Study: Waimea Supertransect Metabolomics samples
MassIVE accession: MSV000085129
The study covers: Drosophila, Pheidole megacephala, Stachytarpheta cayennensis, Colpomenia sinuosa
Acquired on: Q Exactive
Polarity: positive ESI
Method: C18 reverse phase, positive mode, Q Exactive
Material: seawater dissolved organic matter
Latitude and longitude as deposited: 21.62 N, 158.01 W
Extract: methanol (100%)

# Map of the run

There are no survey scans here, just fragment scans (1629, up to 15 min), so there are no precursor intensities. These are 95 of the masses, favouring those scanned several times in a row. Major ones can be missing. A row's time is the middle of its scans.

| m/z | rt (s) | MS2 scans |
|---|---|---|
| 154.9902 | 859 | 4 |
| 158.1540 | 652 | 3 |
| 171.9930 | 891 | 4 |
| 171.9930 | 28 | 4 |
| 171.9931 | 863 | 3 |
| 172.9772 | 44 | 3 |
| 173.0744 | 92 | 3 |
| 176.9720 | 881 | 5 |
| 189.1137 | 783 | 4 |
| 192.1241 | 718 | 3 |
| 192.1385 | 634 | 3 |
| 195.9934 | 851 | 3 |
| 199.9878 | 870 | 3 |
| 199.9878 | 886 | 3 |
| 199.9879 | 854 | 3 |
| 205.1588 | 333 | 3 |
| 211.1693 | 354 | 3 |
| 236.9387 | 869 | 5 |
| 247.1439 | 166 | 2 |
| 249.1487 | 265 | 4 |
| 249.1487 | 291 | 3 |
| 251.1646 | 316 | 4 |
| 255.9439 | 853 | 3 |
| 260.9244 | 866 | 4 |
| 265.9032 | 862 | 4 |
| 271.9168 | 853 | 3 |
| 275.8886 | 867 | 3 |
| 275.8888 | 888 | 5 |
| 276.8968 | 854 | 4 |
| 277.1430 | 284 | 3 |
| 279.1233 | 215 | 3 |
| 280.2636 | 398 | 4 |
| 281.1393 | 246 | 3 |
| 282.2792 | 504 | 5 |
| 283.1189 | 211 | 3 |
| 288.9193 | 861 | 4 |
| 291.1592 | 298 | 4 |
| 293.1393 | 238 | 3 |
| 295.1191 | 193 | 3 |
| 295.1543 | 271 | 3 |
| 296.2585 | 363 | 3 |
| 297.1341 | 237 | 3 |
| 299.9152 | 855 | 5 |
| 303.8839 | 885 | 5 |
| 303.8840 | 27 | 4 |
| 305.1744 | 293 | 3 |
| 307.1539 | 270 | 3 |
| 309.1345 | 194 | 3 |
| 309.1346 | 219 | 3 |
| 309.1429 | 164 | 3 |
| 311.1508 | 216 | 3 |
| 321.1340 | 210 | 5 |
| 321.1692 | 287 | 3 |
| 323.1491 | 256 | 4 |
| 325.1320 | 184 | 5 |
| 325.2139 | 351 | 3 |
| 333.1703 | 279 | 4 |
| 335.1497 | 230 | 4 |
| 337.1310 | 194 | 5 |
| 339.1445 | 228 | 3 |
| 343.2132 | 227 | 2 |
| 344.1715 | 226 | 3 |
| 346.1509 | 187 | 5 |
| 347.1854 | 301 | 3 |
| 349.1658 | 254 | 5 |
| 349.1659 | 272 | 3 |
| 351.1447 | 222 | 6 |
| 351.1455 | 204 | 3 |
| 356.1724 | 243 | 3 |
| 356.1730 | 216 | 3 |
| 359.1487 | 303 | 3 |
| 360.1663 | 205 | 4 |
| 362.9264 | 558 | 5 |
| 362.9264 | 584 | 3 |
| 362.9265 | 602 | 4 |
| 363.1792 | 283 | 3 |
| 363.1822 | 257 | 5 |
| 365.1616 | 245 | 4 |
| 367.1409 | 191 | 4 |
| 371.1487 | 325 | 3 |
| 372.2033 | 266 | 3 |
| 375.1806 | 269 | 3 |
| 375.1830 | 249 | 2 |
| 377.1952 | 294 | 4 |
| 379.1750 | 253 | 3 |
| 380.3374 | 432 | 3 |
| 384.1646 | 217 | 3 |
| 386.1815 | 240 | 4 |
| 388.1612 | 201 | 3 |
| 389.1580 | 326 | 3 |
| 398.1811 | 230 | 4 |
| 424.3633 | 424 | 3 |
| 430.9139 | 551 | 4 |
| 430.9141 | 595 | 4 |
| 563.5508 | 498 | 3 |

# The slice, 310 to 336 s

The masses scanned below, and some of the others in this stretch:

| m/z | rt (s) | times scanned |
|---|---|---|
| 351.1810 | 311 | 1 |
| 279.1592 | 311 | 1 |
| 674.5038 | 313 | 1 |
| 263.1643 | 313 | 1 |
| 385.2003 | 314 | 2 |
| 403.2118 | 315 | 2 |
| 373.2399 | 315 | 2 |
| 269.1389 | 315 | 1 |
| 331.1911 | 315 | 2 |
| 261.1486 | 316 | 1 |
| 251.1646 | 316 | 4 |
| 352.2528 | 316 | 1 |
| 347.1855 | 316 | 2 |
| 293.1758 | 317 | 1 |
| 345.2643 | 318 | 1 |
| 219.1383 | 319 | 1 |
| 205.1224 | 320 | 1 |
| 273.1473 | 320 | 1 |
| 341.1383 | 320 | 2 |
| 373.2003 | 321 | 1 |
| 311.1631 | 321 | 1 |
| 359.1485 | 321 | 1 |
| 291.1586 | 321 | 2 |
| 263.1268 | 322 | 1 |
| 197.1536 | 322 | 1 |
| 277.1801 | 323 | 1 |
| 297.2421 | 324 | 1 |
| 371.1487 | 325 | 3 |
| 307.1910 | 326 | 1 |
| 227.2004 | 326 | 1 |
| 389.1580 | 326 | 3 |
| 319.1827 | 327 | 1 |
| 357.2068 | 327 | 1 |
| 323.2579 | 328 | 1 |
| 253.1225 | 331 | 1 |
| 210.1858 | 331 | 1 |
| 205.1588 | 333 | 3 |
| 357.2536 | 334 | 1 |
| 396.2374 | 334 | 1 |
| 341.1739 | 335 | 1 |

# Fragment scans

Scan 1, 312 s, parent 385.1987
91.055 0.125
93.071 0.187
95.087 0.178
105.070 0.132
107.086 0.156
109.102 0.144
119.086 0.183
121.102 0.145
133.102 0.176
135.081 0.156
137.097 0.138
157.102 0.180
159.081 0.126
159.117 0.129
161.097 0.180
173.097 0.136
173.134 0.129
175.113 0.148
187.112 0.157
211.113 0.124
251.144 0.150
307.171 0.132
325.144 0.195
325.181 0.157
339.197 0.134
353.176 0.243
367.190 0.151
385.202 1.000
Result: Losses from the precursor: H2O to 367.190. Ion formula probably C21H30NaO5+.
Chance of each structure for C21H30O5 [M+Na]+:
Hydrocortisone, CC12CCC(=O)C=C1CCC1C2C(O)CC2(C)C1CCC2(O)C(=O)CO 0.10
not listed 0.90

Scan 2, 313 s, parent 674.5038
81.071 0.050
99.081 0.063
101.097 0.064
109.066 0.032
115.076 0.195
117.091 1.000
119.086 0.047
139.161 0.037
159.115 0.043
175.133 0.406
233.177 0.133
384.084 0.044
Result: [M+NH4]+ of C33H68O12, probably PPG (11), CC(O)COC(C)COC(C)COC(C)COC(C)COC(C)COC(C)COC(C)COC(C)COC(C)COC(C)CO.
Chance of each structure for C33H68O12 [M+NH4]+:
PPG (11), CC(O)COC(C)COC(C)COC(C)COC(C)COC(C)COC(C)COC(C)COC(C)COC(C)COC(C)CO 0.70
not listed 0.30

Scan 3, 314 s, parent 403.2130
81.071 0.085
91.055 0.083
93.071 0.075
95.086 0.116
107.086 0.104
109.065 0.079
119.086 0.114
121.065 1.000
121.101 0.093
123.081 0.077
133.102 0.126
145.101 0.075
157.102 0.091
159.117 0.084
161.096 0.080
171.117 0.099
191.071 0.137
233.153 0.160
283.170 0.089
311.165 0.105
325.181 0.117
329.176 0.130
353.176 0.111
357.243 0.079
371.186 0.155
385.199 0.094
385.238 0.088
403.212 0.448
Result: Composition C23H31O6+; not identified further. A better scan would help confirm this.

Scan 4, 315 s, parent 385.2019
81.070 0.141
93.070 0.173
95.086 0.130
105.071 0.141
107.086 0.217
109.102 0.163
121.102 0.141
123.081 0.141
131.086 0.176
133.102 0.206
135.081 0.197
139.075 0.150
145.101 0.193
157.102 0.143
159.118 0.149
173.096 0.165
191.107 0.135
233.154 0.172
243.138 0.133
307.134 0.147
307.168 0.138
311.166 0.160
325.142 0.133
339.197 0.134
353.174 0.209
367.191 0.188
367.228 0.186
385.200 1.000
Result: Losses from the precursor: CH2O2 to 339.197. Composition C23H29O5+; not identified further. A better scan would help confirm this.

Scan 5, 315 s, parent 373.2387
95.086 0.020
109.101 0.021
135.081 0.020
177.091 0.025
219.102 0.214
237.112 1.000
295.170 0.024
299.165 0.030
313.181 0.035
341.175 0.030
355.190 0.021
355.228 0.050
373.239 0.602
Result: Ion formula probably C23H33O4+.

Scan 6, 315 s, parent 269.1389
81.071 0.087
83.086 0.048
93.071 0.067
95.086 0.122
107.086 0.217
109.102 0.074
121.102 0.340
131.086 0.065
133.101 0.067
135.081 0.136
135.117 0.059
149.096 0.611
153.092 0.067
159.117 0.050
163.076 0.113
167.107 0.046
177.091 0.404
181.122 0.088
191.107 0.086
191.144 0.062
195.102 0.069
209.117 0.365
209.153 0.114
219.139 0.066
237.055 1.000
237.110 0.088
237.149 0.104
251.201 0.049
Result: Losses from the precursor: C6H10O5 to 107.086. Composition C14H21O5+; not identified further.

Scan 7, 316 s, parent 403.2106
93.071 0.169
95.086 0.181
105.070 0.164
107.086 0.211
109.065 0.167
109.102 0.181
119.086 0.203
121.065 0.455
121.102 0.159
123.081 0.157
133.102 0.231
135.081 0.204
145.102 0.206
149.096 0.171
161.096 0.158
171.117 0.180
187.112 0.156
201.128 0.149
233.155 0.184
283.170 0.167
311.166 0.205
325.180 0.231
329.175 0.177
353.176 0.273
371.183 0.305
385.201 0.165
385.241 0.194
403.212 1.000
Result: Composition C23H31O6+; not identified further.

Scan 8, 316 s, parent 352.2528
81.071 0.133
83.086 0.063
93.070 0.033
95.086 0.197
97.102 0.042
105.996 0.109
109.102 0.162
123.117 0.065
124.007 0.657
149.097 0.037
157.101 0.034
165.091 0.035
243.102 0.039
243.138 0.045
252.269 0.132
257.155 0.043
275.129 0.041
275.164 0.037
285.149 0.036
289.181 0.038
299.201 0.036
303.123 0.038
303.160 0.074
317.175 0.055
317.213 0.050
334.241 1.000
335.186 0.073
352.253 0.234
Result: Ion C17H38NO4S+, likely [M+H]+ of C17H37NO4S; structure open. Class: Organic sulfonic acids and derivatives.

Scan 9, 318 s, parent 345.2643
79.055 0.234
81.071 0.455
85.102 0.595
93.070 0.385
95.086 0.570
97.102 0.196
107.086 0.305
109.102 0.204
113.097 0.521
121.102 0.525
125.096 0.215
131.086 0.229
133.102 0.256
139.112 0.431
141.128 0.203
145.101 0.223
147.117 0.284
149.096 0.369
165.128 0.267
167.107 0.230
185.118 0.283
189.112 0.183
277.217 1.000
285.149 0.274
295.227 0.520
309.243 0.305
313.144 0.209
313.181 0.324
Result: Losses from the precursor: 2 H2O to 309.243. A weak lead: FA 18:1;O3 methyl ester, C19H36O5, [M+H]+.

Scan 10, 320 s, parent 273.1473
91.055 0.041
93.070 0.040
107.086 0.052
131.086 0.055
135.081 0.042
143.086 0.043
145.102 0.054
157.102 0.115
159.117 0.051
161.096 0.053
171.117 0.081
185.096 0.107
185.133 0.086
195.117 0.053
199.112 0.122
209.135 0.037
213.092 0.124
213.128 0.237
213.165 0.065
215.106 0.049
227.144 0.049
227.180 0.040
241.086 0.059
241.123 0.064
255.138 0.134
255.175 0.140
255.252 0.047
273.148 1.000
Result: Losses from the precursor: H2O to 255.138, C2H4O2 to 213.128. Ion C15H22NaO3+, likely [M+Na]+ of C15H22O3; structure open. This ion alone may not settle the call.

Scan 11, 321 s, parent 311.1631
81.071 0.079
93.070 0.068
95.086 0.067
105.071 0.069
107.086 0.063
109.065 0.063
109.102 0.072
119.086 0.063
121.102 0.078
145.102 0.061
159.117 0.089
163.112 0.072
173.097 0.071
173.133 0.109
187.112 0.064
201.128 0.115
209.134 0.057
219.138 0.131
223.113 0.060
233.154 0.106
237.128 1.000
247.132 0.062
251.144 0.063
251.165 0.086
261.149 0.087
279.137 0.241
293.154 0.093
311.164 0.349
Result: Losses from the precursor: CH4O to 279.137. Ion formula probably C20H23O3+.

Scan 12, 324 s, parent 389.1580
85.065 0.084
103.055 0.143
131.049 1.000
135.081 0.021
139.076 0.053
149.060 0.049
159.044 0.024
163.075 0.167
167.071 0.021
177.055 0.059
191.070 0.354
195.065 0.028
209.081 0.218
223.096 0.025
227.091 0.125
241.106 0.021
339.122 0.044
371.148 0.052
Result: Low-mass fragments fit 103.055 C8H7+, 85.065 C5H9O+. Candidate ion formulas, none certain: C21H25O7+ 0.67; C19H26NaO7+ 0.08.

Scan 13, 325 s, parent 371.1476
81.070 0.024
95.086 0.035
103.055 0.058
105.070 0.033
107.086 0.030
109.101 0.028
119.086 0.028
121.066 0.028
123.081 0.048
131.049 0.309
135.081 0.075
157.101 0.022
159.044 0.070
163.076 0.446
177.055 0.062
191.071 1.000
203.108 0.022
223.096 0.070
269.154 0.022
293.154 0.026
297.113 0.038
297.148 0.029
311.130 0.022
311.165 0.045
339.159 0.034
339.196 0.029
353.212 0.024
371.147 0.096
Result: Ion formula probably C19H24NaO6+. This ion alone may not settle the call.

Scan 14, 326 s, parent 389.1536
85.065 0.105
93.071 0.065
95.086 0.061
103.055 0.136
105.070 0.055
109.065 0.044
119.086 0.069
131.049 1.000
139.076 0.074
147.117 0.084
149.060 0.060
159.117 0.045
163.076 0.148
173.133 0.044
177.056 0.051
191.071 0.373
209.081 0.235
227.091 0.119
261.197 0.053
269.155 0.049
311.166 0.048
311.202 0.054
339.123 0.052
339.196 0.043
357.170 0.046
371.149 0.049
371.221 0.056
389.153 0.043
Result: Low-mass fragments fit 147.117 C11H15+, 119.086 C9H11+, 103.055 C8H7+, 93.071 C7H9+, 85.065 C5H9O+. Candidate ion formulas, none certain: C20H25N2O4S+ 0.32.

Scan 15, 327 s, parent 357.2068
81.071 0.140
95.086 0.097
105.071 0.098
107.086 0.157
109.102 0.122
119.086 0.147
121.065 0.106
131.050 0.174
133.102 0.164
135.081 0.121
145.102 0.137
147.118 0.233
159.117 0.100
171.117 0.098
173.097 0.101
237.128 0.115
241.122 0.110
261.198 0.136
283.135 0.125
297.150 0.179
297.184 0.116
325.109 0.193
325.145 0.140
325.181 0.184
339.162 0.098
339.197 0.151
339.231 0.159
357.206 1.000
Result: Composition C22H29O4+; not identified further.

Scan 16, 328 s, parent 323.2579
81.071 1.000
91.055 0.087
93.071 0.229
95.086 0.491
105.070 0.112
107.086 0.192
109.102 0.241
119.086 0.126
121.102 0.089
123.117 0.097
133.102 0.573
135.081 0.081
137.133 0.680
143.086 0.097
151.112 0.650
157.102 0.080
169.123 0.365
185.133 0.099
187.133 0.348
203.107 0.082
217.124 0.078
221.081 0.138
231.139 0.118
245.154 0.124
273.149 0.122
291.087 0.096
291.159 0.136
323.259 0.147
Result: Ion C20H35O3+, likely [M+H]+ of C20H34O3; structure open.

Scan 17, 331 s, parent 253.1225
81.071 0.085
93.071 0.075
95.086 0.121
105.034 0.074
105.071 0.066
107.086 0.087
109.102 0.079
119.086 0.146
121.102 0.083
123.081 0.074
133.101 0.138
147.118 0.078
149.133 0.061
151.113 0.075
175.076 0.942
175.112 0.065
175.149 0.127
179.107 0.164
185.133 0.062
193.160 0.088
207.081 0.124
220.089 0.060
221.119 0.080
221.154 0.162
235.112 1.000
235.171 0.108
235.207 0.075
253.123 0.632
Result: Losses from the precursor: H2O to 235.112, C2H6O to 207.081, C6H6 to 175.076. Ion C17H17O2+, likely [M+H]+ of C17H16O2; structure open. A better scan would help confirm this.

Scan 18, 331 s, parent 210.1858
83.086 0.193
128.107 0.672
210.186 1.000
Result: Ion C13H24NO+, likely [M+H]+ of C13H23NO; structure open.

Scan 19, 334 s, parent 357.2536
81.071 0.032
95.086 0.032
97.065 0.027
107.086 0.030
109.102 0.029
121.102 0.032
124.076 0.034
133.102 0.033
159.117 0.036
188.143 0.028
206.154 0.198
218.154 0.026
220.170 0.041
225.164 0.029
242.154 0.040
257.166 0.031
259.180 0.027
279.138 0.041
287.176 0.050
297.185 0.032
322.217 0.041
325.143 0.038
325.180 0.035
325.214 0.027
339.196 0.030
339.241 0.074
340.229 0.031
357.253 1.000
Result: Losses from the precursor: NH3 to 340.229, H2O + NH3 to 322.217. Low-mass fragments fit 159.117 C12H15+, 133.102 C10H13+, 124.076 C7H10NO+, 121.102 C9H13+, 95.086 C7H11+.

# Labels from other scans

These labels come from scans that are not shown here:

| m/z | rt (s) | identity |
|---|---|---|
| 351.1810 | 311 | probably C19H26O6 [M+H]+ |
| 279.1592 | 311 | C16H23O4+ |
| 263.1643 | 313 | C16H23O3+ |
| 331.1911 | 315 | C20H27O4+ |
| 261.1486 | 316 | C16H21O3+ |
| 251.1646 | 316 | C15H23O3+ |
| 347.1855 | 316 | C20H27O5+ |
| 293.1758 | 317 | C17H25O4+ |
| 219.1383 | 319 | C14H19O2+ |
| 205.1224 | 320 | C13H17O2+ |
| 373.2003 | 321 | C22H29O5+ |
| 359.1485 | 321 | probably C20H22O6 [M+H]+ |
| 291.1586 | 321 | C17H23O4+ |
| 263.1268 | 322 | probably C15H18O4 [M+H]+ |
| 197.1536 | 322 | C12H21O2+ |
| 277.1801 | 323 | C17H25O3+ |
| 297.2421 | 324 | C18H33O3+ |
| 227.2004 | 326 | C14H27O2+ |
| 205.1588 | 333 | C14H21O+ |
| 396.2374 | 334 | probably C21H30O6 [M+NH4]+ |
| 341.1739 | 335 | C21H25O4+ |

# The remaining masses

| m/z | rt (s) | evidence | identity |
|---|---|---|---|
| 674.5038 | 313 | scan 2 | likely PPG (11), C33H68O12 [M+NH4]+, usually a lab contaminant |
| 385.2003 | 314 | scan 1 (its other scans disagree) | tentatively C21H30NaO5+ |
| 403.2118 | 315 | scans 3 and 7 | probably C23H31O6+ |
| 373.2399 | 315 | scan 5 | tentatively C23H33O4+ |
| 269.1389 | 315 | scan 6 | C14H21O5+ |
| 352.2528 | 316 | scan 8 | probably C17H37NO4S [M+H]+ |
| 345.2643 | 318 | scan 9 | tentatively FA 18:1;O3 methyl ester, C19H36O5 [M+H]+ |
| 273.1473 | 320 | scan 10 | probably C15H22O3 [M+Na]+ |
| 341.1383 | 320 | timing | probably [M+H-H2O]+ of the molecule that gives 359.1485 (C20H22O6) |
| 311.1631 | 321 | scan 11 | tentatively C20H23O3+ |
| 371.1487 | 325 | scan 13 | tentatively C19H24NaO6+ |
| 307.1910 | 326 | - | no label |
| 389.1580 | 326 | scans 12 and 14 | no label |
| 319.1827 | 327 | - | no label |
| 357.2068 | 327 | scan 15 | C22H29O4+ |
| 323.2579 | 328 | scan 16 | probably C20H34O3 [M+H]+ |
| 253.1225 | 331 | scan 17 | probably C17H16O2 [M+H]+ |
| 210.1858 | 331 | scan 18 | probably C13H23NO [M+H]+ |
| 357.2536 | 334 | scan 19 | no label |

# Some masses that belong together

- At 321 s, 2 masses probably come from one molecule, C20H22O6: 359.1485 [M+H]+ and 341.1383 [M+H-H2O]+.